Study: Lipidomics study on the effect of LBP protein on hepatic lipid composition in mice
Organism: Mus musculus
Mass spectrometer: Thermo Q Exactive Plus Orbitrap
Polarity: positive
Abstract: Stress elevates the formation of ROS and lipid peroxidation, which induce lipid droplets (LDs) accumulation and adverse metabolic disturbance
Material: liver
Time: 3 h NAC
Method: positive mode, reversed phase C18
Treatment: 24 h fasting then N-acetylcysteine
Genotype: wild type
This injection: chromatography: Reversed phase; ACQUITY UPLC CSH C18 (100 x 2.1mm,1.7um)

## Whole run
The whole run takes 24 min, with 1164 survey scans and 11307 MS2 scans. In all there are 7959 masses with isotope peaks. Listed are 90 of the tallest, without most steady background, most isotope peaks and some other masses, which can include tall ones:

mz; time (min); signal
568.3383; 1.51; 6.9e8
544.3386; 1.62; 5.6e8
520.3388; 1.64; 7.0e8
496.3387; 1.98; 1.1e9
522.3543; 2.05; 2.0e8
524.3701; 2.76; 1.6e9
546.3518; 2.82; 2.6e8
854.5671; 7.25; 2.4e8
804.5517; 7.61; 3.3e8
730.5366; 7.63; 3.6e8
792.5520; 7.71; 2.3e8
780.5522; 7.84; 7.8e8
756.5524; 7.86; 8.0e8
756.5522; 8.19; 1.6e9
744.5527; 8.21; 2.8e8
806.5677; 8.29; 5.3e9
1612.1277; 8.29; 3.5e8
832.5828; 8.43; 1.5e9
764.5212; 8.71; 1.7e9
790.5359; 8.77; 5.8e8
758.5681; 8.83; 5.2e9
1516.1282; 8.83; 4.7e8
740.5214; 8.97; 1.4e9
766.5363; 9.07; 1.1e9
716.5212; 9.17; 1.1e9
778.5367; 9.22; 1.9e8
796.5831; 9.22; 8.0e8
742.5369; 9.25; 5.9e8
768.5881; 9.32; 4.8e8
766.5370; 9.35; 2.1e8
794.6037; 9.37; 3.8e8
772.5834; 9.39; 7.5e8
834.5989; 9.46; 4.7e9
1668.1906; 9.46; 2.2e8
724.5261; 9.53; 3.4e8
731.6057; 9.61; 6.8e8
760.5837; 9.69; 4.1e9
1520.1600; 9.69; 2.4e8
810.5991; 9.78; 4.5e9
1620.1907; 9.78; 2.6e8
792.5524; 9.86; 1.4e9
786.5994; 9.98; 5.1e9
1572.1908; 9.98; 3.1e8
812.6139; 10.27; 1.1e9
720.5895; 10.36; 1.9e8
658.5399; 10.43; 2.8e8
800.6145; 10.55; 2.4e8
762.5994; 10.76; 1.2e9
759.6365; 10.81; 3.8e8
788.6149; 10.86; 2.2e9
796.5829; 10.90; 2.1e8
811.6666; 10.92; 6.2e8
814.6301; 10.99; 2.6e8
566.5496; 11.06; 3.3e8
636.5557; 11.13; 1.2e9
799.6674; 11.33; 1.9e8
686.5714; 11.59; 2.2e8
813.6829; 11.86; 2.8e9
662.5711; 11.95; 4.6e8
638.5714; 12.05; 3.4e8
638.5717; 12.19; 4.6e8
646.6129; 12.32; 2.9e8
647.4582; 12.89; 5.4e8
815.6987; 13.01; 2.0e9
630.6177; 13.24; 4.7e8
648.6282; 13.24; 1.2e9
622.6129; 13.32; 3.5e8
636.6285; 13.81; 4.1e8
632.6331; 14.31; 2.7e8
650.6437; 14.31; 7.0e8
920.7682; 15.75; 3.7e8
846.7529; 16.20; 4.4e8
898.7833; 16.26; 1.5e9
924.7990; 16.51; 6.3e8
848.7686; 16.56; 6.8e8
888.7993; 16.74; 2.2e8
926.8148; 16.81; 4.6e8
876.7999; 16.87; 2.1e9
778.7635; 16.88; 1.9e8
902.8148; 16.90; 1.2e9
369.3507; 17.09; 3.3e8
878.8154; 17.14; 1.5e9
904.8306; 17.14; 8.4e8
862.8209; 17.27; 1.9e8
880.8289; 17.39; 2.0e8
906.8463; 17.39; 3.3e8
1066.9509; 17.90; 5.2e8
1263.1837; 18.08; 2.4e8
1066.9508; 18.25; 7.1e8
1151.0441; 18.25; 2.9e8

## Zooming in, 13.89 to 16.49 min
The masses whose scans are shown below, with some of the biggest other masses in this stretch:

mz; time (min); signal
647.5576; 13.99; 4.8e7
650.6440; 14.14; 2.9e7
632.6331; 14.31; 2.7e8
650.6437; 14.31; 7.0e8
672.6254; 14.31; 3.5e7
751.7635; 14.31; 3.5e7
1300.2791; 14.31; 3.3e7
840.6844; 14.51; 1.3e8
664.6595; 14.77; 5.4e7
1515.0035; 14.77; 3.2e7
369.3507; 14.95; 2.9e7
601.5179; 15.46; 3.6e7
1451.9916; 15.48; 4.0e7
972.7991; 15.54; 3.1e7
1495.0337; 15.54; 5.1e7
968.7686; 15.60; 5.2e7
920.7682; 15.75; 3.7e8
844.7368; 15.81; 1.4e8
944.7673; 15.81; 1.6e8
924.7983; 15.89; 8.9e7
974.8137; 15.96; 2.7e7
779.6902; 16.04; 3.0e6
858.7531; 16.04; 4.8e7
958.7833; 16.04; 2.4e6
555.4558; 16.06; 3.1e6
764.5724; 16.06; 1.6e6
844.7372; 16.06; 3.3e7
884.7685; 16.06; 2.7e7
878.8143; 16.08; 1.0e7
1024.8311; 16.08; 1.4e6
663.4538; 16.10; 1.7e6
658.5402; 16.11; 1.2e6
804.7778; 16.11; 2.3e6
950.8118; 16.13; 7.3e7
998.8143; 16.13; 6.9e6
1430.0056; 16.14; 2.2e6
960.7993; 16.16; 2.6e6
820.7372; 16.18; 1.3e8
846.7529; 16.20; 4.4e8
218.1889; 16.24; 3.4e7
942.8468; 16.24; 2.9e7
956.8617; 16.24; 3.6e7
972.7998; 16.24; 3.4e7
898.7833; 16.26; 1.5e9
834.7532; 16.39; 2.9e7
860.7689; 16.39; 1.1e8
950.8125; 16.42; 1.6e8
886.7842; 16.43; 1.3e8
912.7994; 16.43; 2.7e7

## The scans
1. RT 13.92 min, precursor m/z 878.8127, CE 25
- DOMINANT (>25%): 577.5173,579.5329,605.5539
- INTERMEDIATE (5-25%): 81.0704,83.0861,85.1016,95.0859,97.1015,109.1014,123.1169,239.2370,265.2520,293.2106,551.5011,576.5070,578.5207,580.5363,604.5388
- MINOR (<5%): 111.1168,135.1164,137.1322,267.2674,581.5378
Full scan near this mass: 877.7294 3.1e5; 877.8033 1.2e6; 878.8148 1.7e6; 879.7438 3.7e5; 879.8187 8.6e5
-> [M+NH4]+ of TG 52:1, C55H104O6 (rule-based lipid annotation).
Peak formulas, by exact mass: 81.0704: C6H9+; 83.0861: C6H11+; 85.1016: C6H13+; 95.0859: C7H11+; 97.1015: C7H13+; 109.1014: C8H13+; 123.1169: C9H15+; 239.2370: C16H31O+; 265.2520: C18H33O+; 293.2106: C18H29O3+; 605.5539: C39H73O4+

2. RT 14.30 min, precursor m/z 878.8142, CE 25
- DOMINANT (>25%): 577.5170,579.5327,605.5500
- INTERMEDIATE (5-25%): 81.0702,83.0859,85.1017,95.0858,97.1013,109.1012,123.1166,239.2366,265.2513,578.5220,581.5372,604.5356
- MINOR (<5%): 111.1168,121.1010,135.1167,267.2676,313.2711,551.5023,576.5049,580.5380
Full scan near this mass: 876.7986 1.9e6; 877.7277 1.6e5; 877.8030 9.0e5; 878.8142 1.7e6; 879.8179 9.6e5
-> [M+NH4]+ of TG 52:1, C55H104O6 (rule-based lipid annotation).
Peak formulas, by exact mass: 81.0702: C6H9+; 83.0859: C6H11+; 85.1017: C6H13+; 95.0858: C7H11+; 97.1013: C7H13+; 109.1012: C8H13+; 111.1168: C8H15+; 123.1166: C9H15+; 239.2366: C16H31O+; 551.5023: C35H67O4+; 605.5500: C39H73O4+

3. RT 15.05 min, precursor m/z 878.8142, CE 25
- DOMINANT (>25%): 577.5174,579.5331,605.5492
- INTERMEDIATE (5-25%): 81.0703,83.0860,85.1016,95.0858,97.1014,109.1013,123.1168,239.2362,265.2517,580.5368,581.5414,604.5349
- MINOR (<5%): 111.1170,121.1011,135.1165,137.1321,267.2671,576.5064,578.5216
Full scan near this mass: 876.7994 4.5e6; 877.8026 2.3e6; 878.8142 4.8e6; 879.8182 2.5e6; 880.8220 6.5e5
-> Level 3: TG 52:1 | C55H104O6 | [M+NH4]+. Sum composition; the individual chains are not resolved.
Peak formulas, by exact mass: 81.0703: C6H9+; 83.0860: C6H11+; 85.1016: C6H13+; 95.0858: C7H11+; 97.1014: C7H13+; 109.1013: C8H13+; 123.1168: C9H15+; 577.5174: C37H69O4+; 579.5331: C37H71O4+; 605.5492: C39H73O4+

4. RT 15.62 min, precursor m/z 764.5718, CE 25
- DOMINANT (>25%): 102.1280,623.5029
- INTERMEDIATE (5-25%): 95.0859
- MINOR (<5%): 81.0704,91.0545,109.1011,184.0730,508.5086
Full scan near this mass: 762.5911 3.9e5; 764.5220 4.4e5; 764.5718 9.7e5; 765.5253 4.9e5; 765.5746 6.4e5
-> Small ions: 102.1280 C6H16N+, 95.0859 C7H11+. No formula scored well. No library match.

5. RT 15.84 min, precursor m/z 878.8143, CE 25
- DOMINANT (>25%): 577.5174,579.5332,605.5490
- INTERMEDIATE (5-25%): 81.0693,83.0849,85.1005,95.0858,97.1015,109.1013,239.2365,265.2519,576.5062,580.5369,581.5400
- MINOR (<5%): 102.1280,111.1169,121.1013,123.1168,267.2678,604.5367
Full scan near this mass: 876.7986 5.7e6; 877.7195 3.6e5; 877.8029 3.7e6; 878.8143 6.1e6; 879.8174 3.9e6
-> triacylglycerol; TG 52:1; C55H104O6; [M+NH4]+.
Peak formulas, by exact mass: 81.0693: C6H9+; 83.0849: C6H11+; 85.1005: C6H13+; 95.0858: C7H11+; 97.1015: C7H13+; 109.1013: C8H13+; 123.1168: C9H15+; 239.2365: C16H31O+; 265.2519: C18H33O+; 577.5174: C37H69O4+; 579.5332: C37H71O4+; 605.5490: C39H73O4+

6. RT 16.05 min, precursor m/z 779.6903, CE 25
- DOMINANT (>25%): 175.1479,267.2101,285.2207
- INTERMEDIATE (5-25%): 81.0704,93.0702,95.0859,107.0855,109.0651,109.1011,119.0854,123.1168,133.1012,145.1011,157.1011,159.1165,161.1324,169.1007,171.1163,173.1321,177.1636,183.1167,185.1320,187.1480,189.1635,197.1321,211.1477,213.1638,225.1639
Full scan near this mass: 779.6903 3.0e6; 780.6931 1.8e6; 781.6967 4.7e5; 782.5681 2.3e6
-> Ion formula probably C48H92NO6+.

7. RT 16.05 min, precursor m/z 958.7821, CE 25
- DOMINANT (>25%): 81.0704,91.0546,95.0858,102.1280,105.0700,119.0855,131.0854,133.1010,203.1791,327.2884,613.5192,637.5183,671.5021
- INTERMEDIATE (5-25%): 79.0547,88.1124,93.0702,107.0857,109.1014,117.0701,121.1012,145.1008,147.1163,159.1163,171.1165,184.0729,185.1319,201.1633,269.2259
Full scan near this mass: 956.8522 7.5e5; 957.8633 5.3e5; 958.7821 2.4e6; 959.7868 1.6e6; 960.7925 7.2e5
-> The ion is C62H104NO6+.
Peak formulas, by exact mass: 79.0547: C6H7+; 81.0704: C6H9+; 91.0546: C7H7+; 93.0702: C7H9+; 95.0858: C7H11+; 105.0700: C8H9+; 107.0857: C8H11+; 109.1014: C8H13+; 117.0701: C9H9+; 119.0855: C9H11+; 121.1012: C9H13+; 131.0854: C10H11+; 133.1010: C10H13+; 145.1008: C11H13+; 147.1163: C11H15+; 159.1163: C12H15+; 171.1165: C13H15+; 185.1319: C14H17+; 201.1633: C15H21+; 203.1791: C15H23+; 269.2259: C20H29+; 613.5192: C40H69O4+; 637.5183: C42H69O4+; 671.5021: C45H67O4+

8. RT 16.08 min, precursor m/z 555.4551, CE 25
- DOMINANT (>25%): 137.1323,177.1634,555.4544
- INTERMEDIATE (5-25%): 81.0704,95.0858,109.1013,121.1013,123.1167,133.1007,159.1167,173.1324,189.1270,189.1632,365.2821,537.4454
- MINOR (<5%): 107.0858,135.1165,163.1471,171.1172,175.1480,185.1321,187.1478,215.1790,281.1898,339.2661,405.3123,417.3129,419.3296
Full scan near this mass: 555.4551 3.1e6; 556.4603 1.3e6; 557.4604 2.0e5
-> Losses from the precursor: H2O to 537.4454. Tentative formulas, best first: C40H59O+, score 0.60; C32H63N2O3S+, score 0.35. Under C40H59O+: peaks explained: 537.4454 C40H57+, 281.1898 C20H25O+, 215.1790 C16H23+, 189.1632 C14H21+, 189.1270 C13H17O+, 187.1478 C14H19+, 185.1321 C14H17+, 177.1634 C13H21+, 175.1480 C13H19+, 173.1324 C13H17+, 171.1172 C13H15+, 159.1167 C12H15+, 137.1323 C10H17+, 135.1165 C10H15+, 133.1007 C10H13+, 123.1167 C9H15+, 121.1013 C9H13+, 109.1013 C8H13+, 107.0858 C8H11+, 95.0858 C7H11+, 81.0704 C6H9+. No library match.

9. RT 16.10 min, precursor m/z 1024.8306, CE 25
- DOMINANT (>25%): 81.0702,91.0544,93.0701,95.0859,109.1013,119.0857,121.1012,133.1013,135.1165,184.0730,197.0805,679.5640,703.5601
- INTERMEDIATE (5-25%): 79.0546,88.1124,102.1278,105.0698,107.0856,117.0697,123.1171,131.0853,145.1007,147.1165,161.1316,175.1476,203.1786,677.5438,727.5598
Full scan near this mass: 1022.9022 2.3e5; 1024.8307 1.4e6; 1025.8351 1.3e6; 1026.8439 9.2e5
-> Formula only (level 4): ion C67H110NO6+; adduct uncertain.
Peak formulas, by exact mass: 79.0546: C6H7+; 81.0702: C6H9+; 88.1124: C5H14N+; 91.0544: C7H7+; 93.0701: C7H9+; 95.0859: C7H11+; 102.1278: C6H16N+; 105.0698: C8H9+; 107.0856: C8H11+; 109.1013: C8H13+; 117.0697: C9H9+; 119.0857: C9H11+; 121.1012: C9H13+; 123.1171: C9H15+; 131.0853: C10H11+; 133.1013: C10H13+; 135.1165: C10H15+; 145.1007: C11H13+; 147.1165: C11H15+; 175.1476: C13H19+; 197.0805: C10H13O4+

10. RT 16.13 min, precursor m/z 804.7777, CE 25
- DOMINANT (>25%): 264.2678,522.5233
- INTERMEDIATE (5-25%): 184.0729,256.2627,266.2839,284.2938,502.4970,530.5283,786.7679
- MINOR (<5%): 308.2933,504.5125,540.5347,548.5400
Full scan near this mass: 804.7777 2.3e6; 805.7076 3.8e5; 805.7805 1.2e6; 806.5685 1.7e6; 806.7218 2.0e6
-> Ion formula probably C52H102NO4+.
Peak formulas, by exact mass: 266.2839: C18H36N+; 502.4970: C34H64NO+; 504.5125: C34H66NO+; 522.5233: C34H68NO2+; 530.5283: C36H68NO+; 540.5347: C34H70NO3+; 786.7679: C52H100NO3+ loss of H2O

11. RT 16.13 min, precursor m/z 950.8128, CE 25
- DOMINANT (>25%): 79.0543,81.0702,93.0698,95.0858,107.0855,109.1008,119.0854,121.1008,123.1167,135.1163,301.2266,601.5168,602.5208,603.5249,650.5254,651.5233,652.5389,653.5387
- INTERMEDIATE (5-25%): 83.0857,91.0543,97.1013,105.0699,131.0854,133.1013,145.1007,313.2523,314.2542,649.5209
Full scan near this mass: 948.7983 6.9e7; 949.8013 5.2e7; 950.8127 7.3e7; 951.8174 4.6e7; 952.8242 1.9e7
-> Formula only (level 4): ion C61H108NO6+; adduct uncertain.
Peak formulas, by exact mass: 79.0543: C6H7+; 81.0702: C6H9+; 83.0857: C6H11+; 91.0543: C7H7+; 93.0698: C7H9+; 95.0858: C7H11+; 97.1013: C7H13+; 105.0699: C8H9+; 107.0855: C8H11+; 109.1008: C8H13+; 119.0854: C9H11+; 121.1008: C9H13+; 123.1167: C9H15+; 131.0854: C10H11+; 133.1013: C10H13+; 135.1163: C10H15+; 145.1007: C11H13+; 313.2523: C22H33O+; 603.5249: C38H69NO4+•; 649.5209: C43H69O4+; 650.5254: C43H70O4+•; 651.5233: C42H69NO4+•; 653.5387: C42H71NO4+•

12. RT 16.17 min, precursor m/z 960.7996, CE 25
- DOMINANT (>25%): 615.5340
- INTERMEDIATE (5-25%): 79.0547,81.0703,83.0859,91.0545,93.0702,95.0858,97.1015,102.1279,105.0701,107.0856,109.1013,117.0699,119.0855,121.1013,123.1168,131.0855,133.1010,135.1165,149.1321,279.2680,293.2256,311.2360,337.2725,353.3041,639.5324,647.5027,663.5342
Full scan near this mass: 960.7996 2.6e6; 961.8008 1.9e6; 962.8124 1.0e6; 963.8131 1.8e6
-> The ion is C62H106NO6+. Class: Glycerolipids.
Peak formulas, by exact mass: 79.0547: C6H7+; 81.0703: C6H9+; 83.0859: C6H11+; 91.0545: C7H7+; 93.0702: C7H9+; 95.0858: C7H11+; 97.1015: C7H13+; 105.0701: C8H9+; 107.0856: C8H11+; 109.1013: C8H13+; 117.0699: C9H9+; 119.0855: C9H11+; 121.1013: C9H13+; 123.1168: C9H15+; 131.0855: C10H11+; 133.1010: C10H13+; 135.1165: C10H15+; 149.1321: C11H17+; 279.2680: C19H35O+; 293.2256: C22H29+; 353.3041: C22H41O3+; 615.5340: C40H71O4+; 647.5027: C43H67O4+; 663.5342: C44H71O4+

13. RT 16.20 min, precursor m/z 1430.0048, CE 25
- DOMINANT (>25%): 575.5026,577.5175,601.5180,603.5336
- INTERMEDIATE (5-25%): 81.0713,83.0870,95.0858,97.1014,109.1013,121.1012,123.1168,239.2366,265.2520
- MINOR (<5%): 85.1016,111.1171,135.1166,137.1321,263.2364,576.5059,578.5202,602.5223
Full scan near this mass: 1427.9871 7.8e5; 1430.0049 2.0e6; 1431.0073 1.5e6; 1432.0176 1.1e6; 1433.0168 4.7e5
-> The ion is C79H147O17P2+. Much of the strong signal is not assigned to this ion.

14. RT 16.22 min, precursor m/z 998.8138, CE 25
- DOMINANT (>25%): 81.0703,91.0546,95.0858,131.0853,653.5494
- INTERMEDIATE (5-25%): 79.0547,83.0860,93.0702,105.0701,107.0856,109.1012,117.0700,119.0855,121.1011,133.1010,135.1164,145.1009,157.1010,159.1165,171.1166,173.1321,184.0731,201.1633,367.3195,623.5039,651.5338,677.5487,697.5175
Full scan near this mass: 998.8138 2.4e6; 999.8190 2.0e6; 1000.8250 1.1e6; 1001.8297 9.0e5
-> Ion formula probably C65H108NO6+.
Peak formulas, by exact mass: 79.0547: C6H7+; 81.0703: C6H9+; 83.0860: C6H11+; 91.0546: C7H7+; 93.0702: C7H9+; 95.0858: C7H11+; 105.0701: C8H9+; 107.0856: C8H11+; 109.1012: C8H13+; 117.0700: C9H9+; 119.0855: C9H11+; 121.1011: C9H13+; 131.0853: C10H11+; 133.1010: C10H13+; 135.1164: C10H15+; 145.1009: C11H13+; 157.1010: C12H13+; 159.1165: C12H15+; 171.1166: C13H15+; 173.1321: C13H17+; 201.1633: C15H21+; 623.5039: C41H67O4+; 651.5338: C43H71O4+; 653.5494: C43H73O4+; 677.5487: C45H73O4+; 697.5175: C47H69O4+

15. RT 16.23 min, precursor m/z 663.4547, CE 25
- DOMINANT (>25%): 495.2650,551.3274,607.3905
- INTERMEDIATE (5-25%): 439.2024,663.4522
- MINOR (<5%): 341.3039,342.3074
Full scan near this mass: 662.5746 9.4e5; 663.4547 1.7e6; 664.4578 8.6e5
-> Neutral formula C42H63O4P ([M+H]+); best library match Tris(2,4-di-tert-butylphenyl)phosphate, SMILES CC(C)(C)c1ccc(OP(=O)(Oc2ccc(C(C)(C)C)cc2C(C)(C)C)Oc2ccc(C(C)(C)C)cc2C(C)(C)C)c(C(C)(C)C)c1. Class: Organic acids and derivatives / Organic phosphoric acids and derivatives.
Peak formulas, by exact mass: 439.2024: C26H32O4P+; 495.2650: C30H40O4P+; 551.3274: C34H48O4P+; 607.3905: C38H56O4P+ loss of C4H8; 663.4522: precursor

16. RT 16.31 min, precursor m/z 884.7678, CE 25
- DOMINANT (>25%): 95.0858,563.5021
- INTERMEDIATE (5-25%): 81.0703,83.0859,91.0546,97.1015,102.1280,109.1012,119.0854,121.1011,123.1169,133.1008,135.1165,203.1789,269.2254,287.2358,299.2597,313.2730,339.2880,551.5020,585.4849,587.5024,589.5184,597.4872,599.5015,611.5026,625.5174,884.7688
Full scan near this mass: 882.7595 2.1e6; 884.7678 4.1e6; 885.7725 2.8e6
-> The ion is C56H102NO6+.
Peak formulas, by exact mass: 81.0703: C6H9+; 83.0859: C6H11+; 91.0546: C7H7+; 95.0858: C7H11+; 97.1015: C7H13+; 109.1012: C8H13+; 119.0854: C9H11+; 121.1011: C9H13+; 123.1169: C9H15+; 133.1008: C10H13+; 135.1165: C10H15+; 203.1789: C15H23+; 299.2597: C18H35O3+; 313.2730: C19H37O3+; 551.5020: C35H67O4+; 563.5021: C36H67O4+; 587.5024: C38H67O4+; 589.5184: C38H69O4+; 597.4872: C39H65O4+; 611.5026: C40H67O4+; 625.5174: C41H69O4+; 884.7688: precursor

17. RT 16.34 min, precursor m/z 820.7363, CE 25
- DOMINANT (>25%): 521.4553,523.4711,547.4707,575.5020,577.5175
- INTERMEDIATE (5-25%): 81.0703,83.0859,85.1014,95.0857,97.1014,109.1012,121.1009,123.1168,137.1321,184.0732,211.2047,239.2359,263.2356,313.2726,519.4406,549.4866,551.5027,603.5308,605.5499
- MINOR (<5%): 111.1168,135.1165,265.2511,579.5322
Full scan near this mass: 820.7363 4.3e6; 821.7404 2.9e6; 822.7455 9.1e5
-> Lipid: TG 48:2 (C51H94O6, [M+NH4]+). Sum composition; the individual chains are not resolved.
Peak formulas, by exact mass: 81.0703: C6H9+; 83.0859: C6H11+; 85.1014: C6H13+; 95.0857: C7H11+; 97.1014: C7H13+; 109.1012: C8H13+; 111.1168: C8H15+; 121.1009: C9H13+; 123.1168: C9H15+; 135.1165: C10H15+; 137.1321: C10H17+; 519.4406: C33H59O4+; 521.4553: C33H61O4+; 523.4711: C33H63O4+; 547.4707: C35H63O4+; 549.4866: C35H65O4+; 551.5027: C35H67O4+; 575.5020: C37H67O4+; 577.5175: C37H69O4+; 605.5499: C39H73O4+

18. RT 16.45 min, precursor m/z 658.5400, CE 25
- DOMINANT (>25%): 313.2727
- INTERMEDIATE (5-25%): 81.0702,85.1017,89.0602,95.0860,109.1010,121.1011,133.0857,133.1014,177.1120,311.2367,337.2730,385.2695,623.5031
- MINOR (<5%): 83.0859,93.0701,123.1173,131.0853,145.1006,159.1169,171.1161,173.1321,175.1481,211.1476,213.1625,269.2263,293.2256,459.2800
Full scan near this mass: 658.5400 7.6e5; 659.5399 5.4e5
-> The ion is C41H72NO5+.

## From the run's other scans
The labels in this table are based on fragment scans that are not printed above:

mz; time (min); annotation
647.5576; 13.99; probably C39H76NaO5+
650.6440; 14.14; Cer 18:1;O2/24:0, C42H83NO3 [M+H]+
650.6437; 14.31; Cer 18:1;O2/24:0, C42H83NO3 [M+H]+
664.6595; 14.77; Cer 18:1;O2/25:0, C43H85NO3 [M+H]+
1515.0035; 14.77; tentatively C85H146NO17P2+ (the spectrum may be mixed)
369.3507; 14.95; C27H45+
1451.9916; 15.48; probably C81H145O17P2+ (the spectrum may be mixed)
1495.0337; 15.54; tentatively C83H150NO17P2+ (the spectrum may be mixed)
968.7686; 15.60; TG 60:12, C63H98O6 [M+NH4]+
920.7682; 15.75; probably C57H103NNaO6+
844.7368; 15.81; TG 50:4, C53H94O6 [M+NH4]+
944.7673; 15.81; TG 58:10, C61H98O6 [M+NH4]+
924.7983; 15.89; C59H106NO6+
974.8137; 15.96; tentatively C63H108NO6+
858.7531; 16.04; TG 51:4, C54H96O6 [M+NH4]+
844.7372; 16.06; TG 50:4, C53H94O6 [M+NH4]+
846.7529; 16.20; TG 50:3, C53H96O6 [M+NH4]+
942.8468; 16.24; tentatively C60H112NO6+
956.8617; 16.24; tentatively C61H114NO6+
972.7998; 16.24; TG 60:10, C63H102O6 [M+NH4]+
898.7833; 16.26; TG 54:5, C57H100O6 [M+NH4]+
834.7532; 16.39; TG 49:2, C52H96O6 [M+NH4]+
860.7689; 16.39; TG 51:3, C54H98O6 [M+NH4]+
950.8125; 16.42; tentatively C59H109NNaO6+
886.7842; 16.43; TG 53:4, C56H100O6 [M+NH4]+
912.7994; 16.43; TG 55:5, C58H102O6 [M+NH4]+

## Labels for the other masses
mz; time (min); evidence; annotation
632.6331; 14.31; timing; probably [M+H-H2O]+ of the molecule that gives 650.6437 (Cer 18:1;O2/24:0)
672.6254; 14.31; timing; probably [M+Na]+ of the molecule that gives 650.6437 (Cer 18:1;O2/24:0)
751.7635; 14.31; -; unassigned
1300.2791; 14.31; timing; probably [2M+H]+ of the molecule that gives 650.6437 (Cer 18:1;O2/24:0)
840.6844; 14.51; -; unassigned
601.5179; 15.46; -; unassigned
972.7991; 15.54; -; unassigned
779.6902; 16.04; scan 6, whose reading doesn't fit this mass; unassigned
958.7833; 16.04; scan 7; C62H104NO6+
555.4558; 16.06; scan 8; unassigned
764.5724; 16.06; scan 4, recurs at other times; unassigned (perhaps background, or a peak's tail)
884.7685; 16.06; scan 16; C56H102NO6+
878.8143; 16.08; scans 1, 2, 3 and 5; TG 52:1, C55H104O6 [M+NH4]+
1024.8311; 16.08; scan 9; C67H110NO6+
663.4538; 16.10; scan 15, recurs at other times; putatively Tris(2,4-di-tert-butylphenyl)phosphate, C42H63O4P [M+H]+, usually a lab contaminant (perhaps background, or a peak's tail)
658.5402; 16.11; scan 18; probably C41H72NO5+
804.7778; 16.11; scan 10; tentatively C52H102NO4+
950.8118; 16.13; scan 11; C61H108NO6+
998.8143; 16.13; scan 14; tentatively C65H108NO6+
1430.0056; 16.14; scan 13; probably C79H147O17P2+ (the spectrum may be mixed)
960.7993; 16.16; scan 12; C62H106NO6+
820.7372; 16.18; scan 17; TG 48:2, C51H94O6 [M+NH4]+
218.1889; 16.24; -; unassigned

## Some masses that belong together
- At 14.31 min, 4 masses probably come from one molecule, Cer 18:1;O2/24:0 (C42H83NO3): 650.6437 [M+H]+, 672.6254 [M+Na]+, 632.6331 [M+H-H2O]+ and 1300.2791 [2M+H]+.